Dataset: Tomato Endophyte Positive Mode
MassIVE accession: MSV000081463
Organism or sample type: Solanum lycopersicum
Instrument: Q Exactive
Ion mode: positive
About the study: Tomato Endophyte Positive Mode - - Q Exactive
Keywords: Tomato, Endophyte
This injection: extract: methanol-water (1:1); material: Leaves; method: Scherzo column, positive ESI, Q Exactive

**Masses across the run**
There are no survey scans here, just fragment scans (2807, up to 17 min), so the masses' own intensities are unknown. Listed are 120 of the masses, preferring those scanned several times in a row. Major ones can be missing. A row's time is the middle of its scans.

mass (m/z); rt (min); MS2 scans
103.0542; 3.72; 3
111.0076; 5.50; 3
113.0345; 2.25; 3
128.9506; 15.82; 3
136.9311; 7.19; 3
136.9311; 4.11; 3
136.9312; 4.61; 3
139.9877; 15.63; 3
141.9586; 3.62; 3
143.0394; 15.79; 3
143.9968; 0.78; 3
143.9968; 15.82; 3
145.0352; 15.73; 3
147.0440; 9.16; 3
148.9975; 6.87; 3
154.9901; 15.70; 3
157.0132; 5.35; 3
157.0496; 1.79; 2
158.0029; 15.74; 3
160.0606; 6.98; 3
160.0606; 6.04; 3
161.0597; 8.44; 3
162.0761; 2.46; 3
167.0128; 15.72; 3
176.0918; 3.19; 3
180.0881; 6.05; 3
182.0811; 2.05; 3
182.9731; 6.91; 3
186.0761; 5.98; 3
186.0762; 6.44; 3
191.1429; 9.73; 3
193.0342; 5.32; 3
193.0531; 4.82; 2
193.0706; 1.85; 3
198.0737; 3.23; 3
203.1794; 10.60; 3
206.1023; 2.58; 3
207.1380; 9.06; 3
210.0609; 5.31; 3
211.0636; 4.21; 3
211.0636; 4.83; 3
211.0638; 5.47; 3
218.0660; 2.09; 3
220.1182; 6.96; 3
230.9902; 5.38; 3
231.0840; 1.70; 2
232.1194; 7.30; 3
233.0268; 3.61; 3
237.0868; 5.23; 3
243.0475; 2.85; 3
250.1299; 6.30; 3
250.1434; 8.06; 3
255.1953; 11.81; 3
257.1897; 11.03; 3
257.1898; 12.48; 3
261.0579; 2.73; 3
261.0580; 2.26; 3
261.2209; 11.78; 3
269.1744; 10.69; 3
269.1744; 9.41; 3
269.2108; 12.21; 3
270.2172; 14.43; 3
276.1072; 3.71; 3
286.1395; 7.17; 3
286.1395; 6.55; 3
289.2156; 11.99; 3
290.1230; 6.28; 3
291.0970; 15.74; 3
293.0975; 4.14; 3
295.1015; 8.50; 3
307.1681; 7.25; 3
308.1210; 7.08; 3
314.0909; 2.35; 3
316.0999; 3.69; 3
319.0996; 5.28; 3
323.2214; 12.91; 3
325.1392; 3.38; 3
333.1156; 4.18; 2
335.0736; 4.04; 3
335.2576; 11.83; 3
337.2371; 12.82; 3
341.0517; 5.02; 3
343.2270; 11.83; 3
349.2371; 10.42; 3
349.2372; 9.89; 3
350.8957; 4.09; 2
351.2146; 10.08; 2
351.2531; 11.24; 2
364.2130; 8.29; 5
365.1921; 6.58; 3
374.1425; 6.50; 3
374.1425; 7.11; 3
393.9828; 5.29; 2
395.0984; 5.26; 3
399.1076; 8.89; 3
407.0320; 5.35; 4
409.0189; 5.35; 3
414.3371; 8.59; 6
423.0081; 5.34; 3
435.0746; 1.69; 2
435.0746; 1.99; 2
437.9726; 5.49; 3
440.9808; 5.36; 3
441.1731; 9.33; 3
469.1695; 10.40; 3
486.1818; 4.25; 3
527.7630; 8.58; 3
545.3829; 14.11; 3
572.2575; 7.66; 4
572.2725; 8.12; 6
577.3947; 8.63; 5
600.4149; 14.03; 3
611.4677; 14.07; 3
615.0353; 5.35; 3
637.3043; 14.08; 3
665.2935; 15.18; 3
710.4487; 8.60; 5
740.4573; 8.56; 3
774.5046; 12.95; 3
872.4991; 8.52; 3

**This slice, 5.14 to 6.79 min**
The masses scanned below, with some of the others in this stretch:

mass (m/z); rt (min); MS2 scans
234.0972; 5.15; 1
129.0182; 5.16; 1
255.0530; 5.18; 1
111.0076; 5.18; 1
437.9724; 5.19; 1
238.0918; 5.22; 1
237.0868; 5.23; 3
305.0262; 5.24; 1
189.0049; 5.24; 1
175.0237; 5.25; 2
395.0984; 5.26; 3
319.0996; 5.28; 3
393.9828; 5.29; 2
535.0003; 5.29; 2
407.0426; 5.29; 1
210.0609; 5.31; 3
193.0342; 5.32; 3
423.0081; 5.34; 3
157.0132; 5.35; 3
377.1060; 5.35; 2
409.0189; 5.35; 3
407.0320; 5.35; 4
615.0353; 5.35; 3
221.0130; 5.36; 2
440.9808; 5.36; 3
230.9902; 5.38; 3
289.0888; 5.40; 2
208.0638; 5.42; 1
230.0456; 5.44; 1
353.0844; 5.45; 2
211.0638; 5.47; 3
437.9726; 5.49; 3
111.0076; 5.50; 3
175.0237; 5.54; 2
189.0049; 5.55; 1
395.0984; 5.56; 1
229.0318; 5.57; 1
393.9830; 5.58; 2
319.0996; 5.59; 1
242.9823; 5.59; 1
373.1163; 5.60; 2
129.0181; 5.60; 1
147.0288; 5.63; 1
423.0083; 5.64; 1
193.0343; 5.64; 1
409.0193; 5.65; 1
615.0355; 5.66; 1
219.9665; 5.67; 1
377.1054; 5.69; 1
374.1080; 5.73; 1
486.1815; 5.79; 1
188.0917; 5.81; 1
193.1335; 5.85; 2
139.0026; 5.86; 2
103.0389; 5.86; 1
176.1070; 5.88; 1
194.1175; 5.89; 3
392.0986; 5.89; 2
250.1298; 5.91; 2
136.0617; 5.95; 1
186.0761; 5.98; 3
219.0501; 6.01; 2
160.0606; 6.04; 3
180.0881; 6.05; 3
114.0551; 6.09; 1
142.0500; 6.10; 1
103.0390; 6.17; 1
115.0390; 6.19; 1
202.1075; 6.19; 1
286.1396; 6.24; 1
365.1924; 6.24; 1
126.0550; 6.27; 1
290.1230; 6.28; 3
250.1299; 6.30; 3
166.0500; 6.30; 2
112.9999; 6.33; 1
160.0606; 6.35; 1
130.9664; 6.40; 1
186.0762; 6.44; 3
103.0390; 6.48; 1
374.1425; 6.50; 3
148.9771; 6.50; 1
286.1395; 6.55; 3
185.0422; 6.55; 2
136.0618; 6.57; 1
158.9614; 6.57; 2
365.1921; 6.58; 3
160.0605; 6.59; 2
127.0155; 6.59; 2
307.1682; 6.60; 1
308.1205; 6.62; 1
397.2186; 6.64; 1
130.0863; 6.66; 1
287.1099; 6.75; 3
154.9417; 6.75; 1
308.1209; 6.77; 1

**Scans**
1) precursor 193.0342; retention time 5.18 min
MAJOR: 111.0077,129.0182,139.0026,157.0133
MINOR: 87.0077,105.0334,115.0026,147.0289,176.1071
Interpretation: [M+H]+, C6H8O7, O=C(O)CC(O)(CC(=O)O)C(=O)O, Citric acid [level 2] Regioisomers cannot be ruled out by MS2.
Peaks:
  m/z 87.0077 C3H3O3+ loss of C3H6O4
  m/z 111.0077 C5H3O3+
  m/z 115.0026 C4H3O4+ loss of C2H6O3
  m/z 129.0182 C5H5O4+ loss of CH2O2 + H2O
  m/z 147.0289 C5H7O5+ loss of CH2O2
  m/z 157.0133 C6H5O5+ loss of 2 H2O

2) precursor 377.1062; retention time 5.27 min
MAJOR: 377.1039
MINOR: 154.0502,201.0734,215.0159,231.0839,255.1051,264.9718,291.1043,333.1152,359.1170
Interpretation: C13H22NaO11+; most likely C13H22O11 as [M+Na]+. No structure assigned. A better scan would help confirm this.
Peaks:
  m/z 201.0734 C7H14NaO5+ loss of C6H8O6
  m/z 215.0159 C6H8NaO7+ loss of C7H14O4
  m/z 231.0839 C8H16NaO6+ loss of C5H6O5
  m/z 291.1043 C10H20NaO8+ loss of C3H2O3
  m/z 333.1152 C12H22NaO9+ loss of CO2
  m/z 377.1039 precursor

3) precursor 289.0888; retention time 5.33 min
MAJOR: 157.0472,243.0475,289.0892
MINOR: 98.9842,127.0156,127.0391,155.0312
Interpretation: C10H18NaO8+; most likely C10H18O8 as [M+Na]+. No structure assigned. Class: Organooxygen compounds.
Peaks:
  m/z 127.0391 C6H7O3+
  m/z 157.0472 C5H10NaO4+ loss of C5H8O4
  m/z 243.0475 C8H12NaO7+ loss of C2H6O
  m/z 289.0892 precursor

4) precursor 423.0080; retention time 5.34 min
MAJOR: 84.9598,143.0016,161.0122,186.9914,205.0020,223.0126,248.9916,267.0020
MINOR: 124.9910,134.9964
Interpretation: Likely metal adduct ion.

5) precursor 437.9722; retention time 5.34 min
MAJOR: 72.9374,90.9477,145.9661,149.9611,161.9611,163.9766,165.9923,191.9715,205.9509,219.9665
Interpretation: Likely inorganic or metal-containing ion.

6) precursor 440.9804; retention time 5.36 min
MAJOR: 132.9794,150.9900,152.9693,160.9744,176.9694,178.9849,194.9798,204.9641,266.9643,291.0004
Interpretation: Likely inorganic or metal-containing ion.

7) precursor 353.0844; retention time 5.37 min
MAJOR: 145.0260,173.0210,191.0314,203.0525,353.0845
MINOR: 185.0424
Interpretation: C14H18NaO9+; most likely C14H18O9 as [M+Na]+. No structure assigned. Class: Organooxygen compounds.
Candidates for C14H18O9 [M+Na]+, with the chance of each:
  O=C(O)C(OC1OC(CO)C(O)C(O)C1O)c1ccc(O)cc1 (in silico) 0.16
  none of these 0.84
Peaks:
  m/z 145.0260 C7H6NaO2+
  m/z 173.0210 C8H6NaO3+ loss of C6H12O6
  m/z 185.0424 C6H10NaO5+ loss of C8H8O4
  m/z 191.0314 C8H8NaO4+ loss of C6H10O5
  m/z 203.0525 C6H12NaO6+ loss of C8H6O3
  m/z 353.0845 precursor

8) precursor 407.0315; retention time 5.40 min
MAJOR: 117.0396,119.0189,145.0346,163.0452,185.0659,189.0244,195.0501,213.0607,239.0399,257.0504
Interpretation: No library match. Tentative formulas, best first: C18H10F3N2O4S+, score 0.83. Top candidate: [M+H]+ of C18H9F3N2O4S.

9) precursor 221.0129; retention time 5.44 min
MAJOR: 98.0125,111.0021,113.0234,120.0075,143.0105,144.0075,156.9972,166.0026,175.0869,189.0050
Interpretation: Probably not a sample metabolite as such: calcium adduct ion, CaC6H12NO3Cl+.

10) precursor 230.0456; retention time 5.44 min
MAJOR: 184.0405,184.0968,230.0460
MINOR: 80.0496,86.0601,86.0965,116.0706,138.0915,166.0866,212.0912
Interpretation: Best ion formula, uncertain: C7H13NNaO4S+.

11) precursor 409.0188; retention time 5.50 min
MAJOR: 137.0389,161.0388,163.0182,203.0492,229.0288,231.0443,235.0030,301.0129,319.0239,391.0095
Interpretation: Likely metal adduct ion.

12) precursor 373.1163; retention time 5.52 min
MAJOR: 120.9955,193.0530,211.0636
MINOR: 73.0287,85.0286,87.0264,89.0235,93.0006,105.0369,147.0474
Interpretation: C13H25O10S+; most likely C13H24O10S as [M+H]+. No structure assigned.
Peaks:
  m/z 85.0286 C4H5O2+
  m/z 87.0264 C4H7S+
  m/z 93.0006 C2H5O2S+
  m/z 105.0369 C4H9OS+
  m/z 120.9955 C3H5O3S+
  m/z 147.0474 C6H11O2S+
  m/z 193.0530 C7H13O4S+ loss of C6H12O6
  m/z 211.0636 C7H15O5S+ loss of C6H10O5

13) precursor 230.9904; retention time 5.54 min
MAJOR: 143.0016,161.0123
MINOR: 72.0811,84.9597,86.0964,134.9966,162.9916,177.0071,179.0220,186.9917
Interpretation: This mass peaks at the same time as that of scan 1, and the two masses fit one molecule, C6H8O7, as [M+H]+ there and [M+K]+ here. Going by this scan only: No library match. No formula scored well.

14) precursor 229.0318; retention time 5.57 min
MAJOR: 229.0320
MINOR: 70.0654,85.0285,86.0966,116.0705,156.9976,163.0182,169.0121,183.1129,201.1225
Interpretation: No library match. Tentative formulas, best first: C5H13N2O4S2+, score 0.08. By mass alone: 85.0285 C4H5O2+.

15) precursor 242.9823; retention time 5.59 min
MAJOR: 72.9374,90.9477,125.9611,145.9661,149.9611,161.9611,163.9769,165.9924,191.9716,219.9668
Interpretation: Likely inorganic or metal-containing ion.

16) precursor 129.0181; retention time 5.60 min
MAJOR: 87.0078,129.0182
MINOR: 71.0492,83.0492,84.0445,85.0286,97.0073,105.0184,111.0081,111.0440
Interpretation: Best ion formula, uncertain: C5H5O4+.
Candidates, with the chance of each:
  2-methylidene-1,3-dioxane-4,6-dione, C=C1OC(=O)CC(=O)O1 as [M+H]+ 0.04
  Acetonedicarboxylic acid, O=C(O)CC(=O)CC(=O)O as [M+H-H2O]+ 0.04
  3-acetyloxy-3-oxopropanoic acid, CC(=O)OC(=O)CC(=O)O as [M+H-H2O]+ 0.04
  1,4-dioxepine-5,7-dione, O=C1CC(=O)OC=CO1 as [M+H]+ 0.03
  none of these 0.85
Peaks:
  m/z 87.0078 C3H3O3+ loss of C2H2O
  m/z 129.0182 precursor

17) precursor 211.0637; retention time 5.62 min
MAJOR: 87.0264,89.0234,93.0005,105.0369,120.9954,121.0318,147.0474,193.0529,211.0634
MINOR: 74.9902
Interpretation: Best ion formula, uncertain: C6H12NO7+. The selected precursor is its M+1 isotope peak.

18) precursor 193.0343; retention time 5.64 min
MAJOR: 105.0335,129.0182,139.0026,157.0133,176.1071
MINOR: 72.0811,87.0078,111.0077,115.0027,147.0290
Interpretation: Likely Citric acid, O=C(O)CC(O)(CC(=O)O)C(=O)O (C6H8O7, [M+H]+). Class: Carboxylic acids and derivatives.
Candidates for C6H8O7 [M+H]+, with the chance of each:
  Citric acid, O=C(O)CC(O)(CC(=O)O)C(=O)O 0.87
  none of these 0.13
Peaks:
  m/z 87.0078 C3H3O3+ loss of C3H6O4
  m/z 111.0077 C5H3O3+
  m/z 115.0027 C4H3O4+ loss of C2H6O3
  m/z 129.0182 C5H5O4+ loss of CH2O2 + H2O
  m/z 157.0133 C6H5O5+ loss of 2 H2O

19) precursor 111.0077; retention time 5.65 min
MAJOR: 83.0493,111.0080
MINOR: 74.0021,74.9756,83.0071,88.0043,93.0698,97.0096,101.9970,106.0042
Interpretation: Ion formula C5H3O3+; adduct and structure open. Possibly formed in the source.

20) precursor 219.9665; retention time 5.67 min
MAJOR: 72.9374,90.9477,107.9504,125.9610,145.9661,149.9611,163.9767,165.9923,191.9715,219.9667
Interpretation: Likely inorganic or metal-containing ion.

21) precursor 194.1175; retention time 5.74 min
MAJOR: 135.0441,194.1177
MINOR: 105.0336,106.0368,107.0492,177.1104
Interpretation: [M]+ of C11H16NO2; a weak lead is (4-carboxyphenyl)methyl-trimethylazanium, C[N+](C)(C)Cc1ccc(C(=O)O)cc1 or something close to it.
Candidates for C11H16NO2 [M]+, with the chance of each:
  (4-carboxyphenyl)methyl-trimethylazanium, C[N+](C)(C)Cc1ccc(C(=O)O)cc1 0.44
  (3-carboxyphenyl)methyl-trimethylazanium, C[N+](C)(C)Cc1cccc(C(=O)O)c1 0.06
  none of these 0.50
Peaks:
  m/z 105.0336 C7H5O+ loss of C4H11NO
  m/z 107.0492 C7H7O+ loss of C4H9NO
  m/z 135.0441 C8H7O2+ loss of C3H9N
  m/z 194.1177 precursor

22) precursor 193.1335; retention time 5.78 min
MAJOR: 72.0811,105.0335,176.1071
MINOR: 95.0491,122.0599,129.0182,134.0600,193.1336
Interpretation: Likely Aminobutyl benzamide, NCCCCNC(=O)c1ccccc1 (C11H16N2O, [M+H]+). Class: Benzene and substituted derivatives.
Candidates for C11H16N2O [M+H]+, with the chance of each:
  Aminobutyl benzamide, NCCCCNC(=O)c1ccccc1 0.74
  none of these 0.26
Peaks:
  m/z 72.0811 C4H10N+ (piece *CCCCN)
  m/z 105.0335 C7H5O+ benzoyl
  m/z 134.0600 C8H8NO+ (piece *CNC(=O)c1ccccc1)
  m/z 176.1071 C11H14NO+ loss of NH3
  m/z 193.1336 precursor

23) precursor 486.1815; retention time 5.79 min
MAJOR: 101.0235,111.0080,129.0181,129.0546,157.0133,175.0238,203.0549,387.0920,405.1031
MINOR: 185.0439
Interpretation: C18H32NO14+; most likely C18H28O14 as [M+NH4]+. No structure assigned.
Peaks:
  m/z 101.0235 C4H5O3+
  m/z 111.0080 C5H3O3+
  m/z 129.0181 C5H5O4+
  m/z 129.0546 C6H9O3+
  m/z 157.0133 C6H5O5+
  m/z 175.0238 C6H7O6+
  m/z 185.0439 C8H9O5+
  m/z 203.0549 C8H11O6+
  m/z 387.0920 C16H19O11+
  m/z 405.1031 C16H21O12+

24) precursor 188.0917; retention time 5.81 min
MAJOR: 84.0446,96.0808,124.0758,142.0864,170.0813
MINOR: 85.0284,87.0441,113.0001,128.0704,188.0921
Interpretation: Level 3: related to the [M+H]+ ion of Aminoadipate, NC(CCCC(=O)O)C(=O)O, with +C2H2 (+26.0157 Da). That gives C8H13NO4 ([M+H]+). The link is tentative.
Peaks:
  m/z 84.0446 C4H6NO+ loss of C4H8O3
  m/z 85.0284 C4H5O2+ loss of C4H9NO2
  m/z 96.0808 C6H10N+ loss of C2H4O4
  m/z 124.0758 C7H10NO+ loss of CH2O2 + H2O
  m/z 128.0704 C6H10NO2+ loss of C2H4O2
  m/z 142.0864 C7H12NO2+ loss of CH2O2
  m/z 170.0813 C8H12NO3+ loss of H2O
  m/z 188.0921 precursor

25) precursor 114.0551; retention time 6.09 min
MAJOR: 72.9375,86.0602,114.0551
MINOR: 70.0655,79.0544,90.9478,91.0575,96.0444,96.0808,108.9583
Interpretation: C5H8NO2+; most likely C5H7NO2 as [M+H]+. No structure assigned.
Candidates, with the chance of each:
  Glutarimide, O=C1CCCC(=O)N1 as [M+H]+ 0.06
  3-methyl-1H-pyrrole-2,5-diol, Cc1cc(O)[nH]c1O as [M+H]+ 0.04
  N-acetylalanine, CC(=O)NC(C)C(=O)O as [M+H-H2O]+ 0.03
  2,4-dimethyl-4H-1,3-oxazol-5-one, CC1=NC(C)C(=O)O1 as [M+H]+ 0.03
  none of these 0.84
Peaks:
  m/z 70.0655 C4H8N+ loss of CO2
  m/z 86.0602 C4H8NO+ loss of CO
  m/z 96.0444 C5H6NO+ loss of H2O
  m/z 114.0551 precursor

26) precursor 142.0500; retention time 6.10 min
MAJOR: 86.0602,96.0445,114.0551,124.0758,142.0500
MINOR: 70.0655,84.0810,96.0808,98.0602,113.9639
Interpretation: Ion formula C6H8NO3+; adduct and structure open. Another ion of the same compound would help confirm this.
Peaks:
  m/z 70.0655 C4H8N+ loss of C2O3
  m/z 86.0602 C4H8NO+ loss of C2O2
  m/z 96.0445 C5H6NO+ loss of CH2O2
  m/z 98.0602 C5H8NO+ loss of CO2
  m/z 114.0551 C5H8NO2+ loss of CO
  m/z 142.0500 precursor

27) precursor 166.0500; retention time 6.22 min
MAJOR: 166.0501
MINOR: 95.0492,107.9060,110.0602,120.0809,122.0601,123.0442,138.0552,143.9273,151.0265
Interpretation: C8H8NO3+; most likely C8H7NO3 as [M+H]+. No structure assigned.
Candidates for C8H7NO3 [M+H]+, with the chance of each:
  Coixol, COc1ccc2nc(O)oc2c1 0.45
  5-methoxy-3H-1,3-benzoxazol-2-one, COc1ccc2oc(=O)[nH]c2c1 0.11
  none of these 0.44
Peaks:
  m/z 95.0492 C6H7O+ loss of C2HNO2
  m/z 110.0602 C6H8NO+ loss of C2O2
  m/z 122.0601 C7H8NO+ loss of CO2
  m/z 123.0442 C7H7O2+ loss of HNCO
  m/z 138.0552 C7H8NO2+ loss of CO
  m/z 151.0265 C7H5NO3+•
  m/z 166.0501 precursor

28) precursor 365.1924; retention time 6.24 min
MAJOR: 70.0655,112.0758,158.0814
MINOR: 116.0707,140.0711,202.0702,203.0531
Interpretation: Best ion formula, uncertain: C15H29N2O8+.
Peaks:
  m/z 70.0655 C4H8N+
  m/z 112.0758 C6H10NO+
  m/z 116.0707 C5H10NO2+
  m/z 140.0711 C7H10NO2+
  m/z 158.0814 C7H12NO3+

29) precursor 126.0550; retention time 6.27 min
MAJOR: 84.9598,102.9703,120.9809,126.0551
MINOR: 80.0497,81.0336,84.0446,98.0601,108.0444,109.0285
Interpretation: C6H8NO2+; most likely C6H7NO2 as [M+H]+. No structure assigned. Much of the strong signal is not assigned to this ion.

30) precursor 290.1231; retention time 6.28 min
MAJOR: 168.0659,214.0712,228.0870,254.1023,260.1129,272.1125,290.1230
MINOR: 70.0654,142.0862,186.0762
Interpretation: C12H20NO7+; most likely C12H19NO7 as [M+H]+. No structure assigned.
Candidates for C12H19NO7 [M+H]+, with the chance of each:
  COC1=C(NC(C(=O)O)C(C)O)CC(O)(CO)CC1=O (in silico) 0.10
  none of these 0.90
Peaks:
  m/z 70.0654 C4H8N+
  m/z 142.0862 C7H12NO2+ loss of C5H8O5
  m/z 168.0659 C8H10NO3+ loss of C4H10O4
  m/z 186.0762 C8H12NO4+ loss of C4H8O3
  m/z 214.0712 C9H12NO5+ loss of C3H8O2
  m/z 228.0870 C10H14NO5+ loss of C2H6O2
  m/z 254.1023 C12H16NO5+ loss of 2 H2O
  m/z 260.1129 C11H18NO6+ loss of CH2O
  m/z 272.1125 C12H18NO6+ loss of H2O
  m/z 290.1230 precursor

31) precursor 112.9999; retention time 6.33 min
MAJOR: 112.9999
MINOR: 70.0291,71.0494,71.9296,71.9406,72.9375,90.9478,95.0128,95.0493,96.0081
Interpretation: Best ion formula, uncertain: CH6O4P+.

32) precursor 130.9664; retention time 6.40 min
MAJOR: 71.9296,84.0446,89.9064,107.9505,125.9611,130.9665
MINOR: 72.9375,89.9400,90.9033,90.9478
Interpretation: Likely inorganic or metal-containing ion.

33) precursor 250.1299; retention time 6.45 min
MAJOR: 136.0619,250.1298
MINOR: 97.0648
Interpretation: C11H16N5O2+; most likely C11H15N5O2 as [M+H]+. No structure assigned.
Candidates for C11H15N5O2 [M+H]+, with the chance of each:
  Nc1ncnc2c1ncn2C1CC(CO)C1CO 0.13
  4-(6-aminopurin-9-yl)-2-(hydroxymethyl)cyclopentan-1-ol, Nc1ncnc2c1ncn2C1CC(O)C(CO)C1 0.05
  2-(6-aminopurin-9-yl)-5-(hydroxymethyl)cyclopentan-1-ol, Nc1ncnc2c1ncn2C1CCC(CO)C1O 0.04
  none of these 0.78
Peaks:
  m/z 97.0648 C6H9O+ loss of C5H7N5O
  m/z 136.0619 C5H6N5+ loss of C6H10O2
  m/z 250.1298 precursor

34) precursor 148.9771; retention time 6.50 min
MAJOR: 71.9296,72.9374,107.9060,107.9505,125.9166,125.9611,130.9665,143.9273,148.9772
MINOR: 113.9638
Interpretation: Likely inorganic or metal-containing ion.

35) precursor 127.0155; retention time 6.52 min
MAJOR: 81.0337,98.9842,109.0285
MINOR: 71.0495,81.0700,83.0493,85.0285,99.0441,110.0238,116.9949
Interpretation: Likely Ethyl dihydrogen phosphate, CCOP(=O)(O)O (C2H7O4P, [M+H]+).

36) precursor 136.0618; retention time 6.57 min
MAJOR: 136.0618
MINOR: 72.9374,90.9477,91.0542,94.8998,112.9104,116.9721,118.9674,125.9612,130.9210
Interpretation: Ion formula C5H6N5+; adduct and structure open.

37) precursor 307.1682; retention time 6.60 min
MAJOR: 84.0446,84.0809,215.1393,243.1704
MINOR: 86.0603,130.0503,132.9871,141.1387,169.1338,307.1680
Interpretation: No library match. Tentative formulas, best first: C13H27N2O4S+, score 0.51. Top candidate: [M+H]+ of C13H26N2O4S. If C13H27N2O4S+: assigned product ions: 243.1704 C12H23N2O3+, 215.1393 C10H19N2O3+, 169.1338 C9H17N2O+, 141.1387 C8H17N2+, 130.0503 C5H8NO3+, 86.0603 C4H8NO+, 84.0809 C5H10N+, 84.0446 C4H6NO+.

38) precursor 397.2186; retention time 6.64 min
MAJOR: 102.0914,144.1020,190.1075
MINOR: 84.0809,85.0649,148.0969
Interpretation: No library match. Tentative formulas, best first: C16H33N2O9+, score 0.21. By mass alone: 148.0969 C6H14NO3+, 144.1020 C7H14NO2+, 102.0914 C5H12NO+, 85.0649 C5H9O+, 84.0809 C5H10N+. Often a marker: 84.0809 (lysine or pipecolate immonium); isomers are possible.

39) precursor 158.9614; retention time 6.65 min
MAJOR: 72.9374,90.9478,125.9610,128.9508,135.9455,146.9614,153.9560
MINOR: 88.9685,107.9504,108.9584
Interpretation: Likely salt cluster ion.

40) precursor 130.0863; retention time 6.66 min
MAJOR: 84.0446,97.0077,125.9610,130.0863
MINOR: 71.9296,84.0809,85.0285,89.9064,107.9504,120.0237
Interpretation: C6H12NO2+; most likely C6H11NO2 as [M+H]+. No structure assigned.
Peaks:
  m/z 84.0446 C4H6NO+ loss of C2H6O
  m/z 84.0809 C5H10N+ loss of CH2O2
  m/z 85.0285 C4H5O2+ loss of C2H7N
  m/z 130.0863 precursor

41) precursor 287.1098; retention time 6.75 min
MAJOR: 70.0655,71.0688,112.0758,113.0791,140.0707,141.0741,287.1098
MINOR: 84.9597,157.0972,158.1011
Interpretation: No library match. No formula scored well. By mass alone: 157.0972 C7H13N2O2+, 140.0707 C7H10NO2+, 112.0758 C6H10NO+, 70.0655 C4H8N+. Often a marker: 70.0655 (proline immonium); isomers are possible.

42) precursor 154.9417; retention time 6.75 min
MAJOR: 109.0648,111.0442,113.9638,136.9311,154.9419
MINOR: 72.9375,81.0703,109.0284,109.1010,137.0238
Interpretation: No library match. No formula scored well. Precursor loses H2O to 136.9311.

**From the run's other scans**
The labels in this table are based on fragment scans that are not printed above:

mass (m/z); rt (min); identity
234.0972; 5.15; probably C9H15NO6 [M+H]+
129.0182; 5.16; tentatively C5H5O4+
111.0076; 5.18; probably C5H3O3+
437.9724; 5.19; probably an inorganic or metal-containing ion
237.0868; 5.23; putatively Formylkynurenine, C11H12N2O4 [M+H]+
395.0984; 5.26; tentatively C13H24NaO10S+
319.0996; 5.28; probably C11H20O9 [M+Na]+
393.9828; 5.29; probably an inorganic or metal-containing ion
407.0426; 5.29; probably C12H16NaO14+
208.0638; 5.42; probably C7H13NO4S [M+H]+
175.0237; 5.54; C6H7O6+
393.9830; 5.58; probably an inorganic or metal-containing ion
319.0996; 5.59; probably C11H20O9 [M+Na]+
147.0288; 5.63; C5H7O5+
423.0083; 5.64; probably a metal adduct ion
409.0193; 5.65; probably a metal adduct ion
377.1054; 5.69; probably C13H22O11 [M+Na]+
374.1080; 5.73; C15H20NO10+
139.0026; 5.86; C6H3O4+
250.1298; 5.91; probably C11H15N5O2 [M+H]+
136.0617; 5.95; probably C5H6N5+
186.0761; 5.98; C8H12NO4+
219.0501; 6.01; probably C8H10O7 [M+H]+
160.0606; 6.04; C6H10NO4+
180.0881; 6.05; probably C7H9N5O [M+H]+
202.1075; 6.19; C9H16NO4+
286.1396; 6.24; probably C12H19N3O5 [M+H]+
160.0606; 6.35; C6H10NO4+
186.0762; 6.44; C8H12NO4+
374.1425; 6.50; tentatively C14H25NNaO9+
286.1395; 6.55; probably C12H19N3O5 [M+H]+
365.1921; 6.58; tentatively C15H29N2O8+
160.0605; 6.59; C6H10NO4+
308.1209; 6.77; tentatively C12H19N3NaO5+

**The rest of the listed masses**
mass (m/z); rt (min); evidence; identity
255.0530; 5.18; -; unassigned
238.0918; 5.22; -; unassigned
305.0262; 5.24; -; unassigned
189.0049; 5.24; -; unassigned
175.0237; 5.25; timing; probably [M+H-H2O]+ of the molecule that gives 193.0342 (putatively Citric acid)
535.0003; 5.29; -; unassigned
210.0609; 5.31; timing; probably [M+NH4]+ of the molecule that gives 193.0342 (putatively Citric acid)
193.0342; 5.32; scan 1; putatively Citric acid, C6H8O7 [M+H]+
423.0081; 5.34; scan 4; probably a metal adduct ion
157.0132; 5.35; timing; probably [M+H-2H2O]+ of the molecule that gives 193.0342 (putatively Citric acid)
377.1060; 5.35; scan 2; probably C13H22O11 [M+Na]+
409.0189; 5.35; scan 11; probably a metal adduct ion
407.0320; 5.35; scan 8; unassigned
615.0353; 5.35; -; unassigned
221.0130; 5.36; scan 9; probably a calcium adduct ion
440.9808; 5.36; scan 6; probably an inorganic or metal-containing ion
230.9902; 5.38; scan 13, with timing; probably [M+K]+ of the molecule that gives 193.0342 (putatively Citric acid)
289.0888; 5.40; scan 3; probably C10H18O8 [M+Na]+
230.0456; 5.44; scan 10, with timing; probably [M+Na]+ of the molecule that gives 208.0638 (C7H13NO4S)
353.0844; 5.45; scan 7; probably C14H18O9 [M+Na]+
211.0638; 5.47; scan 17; perhaps an isotope peak of C6H12NO7+
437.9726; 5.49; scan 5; probably an inorganic or metal-containing ion
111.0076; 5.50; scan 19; probably C5H3O3+
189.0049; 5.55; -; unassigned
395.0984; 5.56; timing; probably [M+Na]+ of the molecule that gives 373.1163 (C13H24O10S)
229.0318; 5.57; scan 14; unassigned
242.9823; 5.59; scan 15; probably an inorganic or metal-containing ion
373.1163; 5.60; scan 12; probably C13H24O10S [M+H]+
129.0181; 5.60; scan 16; tentatively C5H5O4+
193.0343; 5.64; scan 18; likely Citric acid, C6H8O7 [M+H]+
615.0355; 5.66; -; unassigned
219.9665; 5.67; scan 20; probably an inorganic or metal-containing ion
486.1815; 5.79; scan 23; probably C18H28O14 [M+NH4]+
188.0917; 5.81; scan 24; probably C8H13NO4 [M+H]+
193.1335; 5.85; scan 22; likely Aminobutyl benzamide, C11H16N2O [M+H]+
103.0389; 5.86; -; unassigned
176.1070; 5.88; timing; probably [M+H-NH3]+ of the molecule that gives 193.1335 (likely Aminobutyl benzamide)
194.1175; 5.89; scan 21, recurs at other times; tentatively (4-carboxyphenyl)methyl-trimethylazanium or an isomer, C11H16NO2 [M]+, usually a lab contaminant (perhaps background, or a peak's tail)
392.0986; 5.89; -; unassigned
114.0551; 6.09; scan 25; probably C5H7NO2 [M+H]+
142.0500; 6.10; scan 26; probably C6H8NO3+
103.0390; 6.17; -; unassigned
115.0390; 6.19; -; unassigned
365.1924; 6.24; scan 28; tentatively C15H29N2O8+
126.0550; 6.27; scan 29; probably C6H7NO2 [M+H]+ (the spectrum may be mixed)
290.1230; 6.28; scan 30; probably C12H19NO7 [M+H]+
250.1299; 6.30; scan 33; probably C11H15N5O2 [M+H]+
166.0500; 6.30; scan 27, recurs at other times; probably C8H7NO3 [M+H]+ (perhaps background, or a peak's tail)
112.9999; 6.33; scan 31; tentatively CH6O4P+
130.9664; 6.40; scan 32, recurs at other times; probably an inorganic or metal-containing ion (perhaps background, or a peak's tail)
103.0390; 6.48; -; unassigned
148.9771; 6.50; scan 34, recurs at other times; probably an inorganic or metal-containing ion (perhaps background, or a peak's tail)
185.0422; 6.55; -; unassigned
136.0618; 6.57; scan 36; probably C5H6N5+
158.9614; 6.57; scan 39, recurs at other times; probably a salt cluster ion (perhaps background, or a peak's tail)
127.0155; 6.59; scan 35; likely Ethyl dihydrogen phosphate, C2H7O4P [M+H]+
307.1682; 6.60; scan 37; unassigned
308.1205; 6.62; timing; probably [M+Na]+ of the molecule that gives 286.1395 (C12H19N3O5)
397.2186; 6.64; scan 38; unassigned
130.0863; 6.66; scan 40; probably C6H11NO2 [M+H]+
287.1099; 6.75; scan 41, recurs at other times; unassigned (perhaps background, or a peak's tail)
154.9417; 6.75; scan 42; unassigned

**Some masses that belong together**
- At 5.32 min, 5 masses probably come from one molecule, putatively Citric acid (C6H8O7): 193.0342 [M+H]+, 210.0609 [M+NH4]+, 230.9902 [M+K]+, 175.0237 [M+H-H2O]+ and 157.0132 [M+H-2H2O]+.
- At 5.42 min, 2 masses probably come from one molecule, C7H13NO4S: 208.0638 [M+H]+ and 230.0456 [M+Na]+.
- At 5.60 min, 2 masses probably come from one molecule, C13H24O10S: 373.1163 [M+H]+ and 395.0984 [M+Na]+.
- At 5.85 min, 2 masses probably come from one molecule, likely Aminobutyl benzamide (C11H16N2O): 193.1335 [M+H]+ and 176.1070 [M+H-NH3]+.
- At 6.55 min, 2 masses probably come from one molecule, C12H19N3O5: 286.1395 [M+H]+ and 308.1205 [M+Na]+.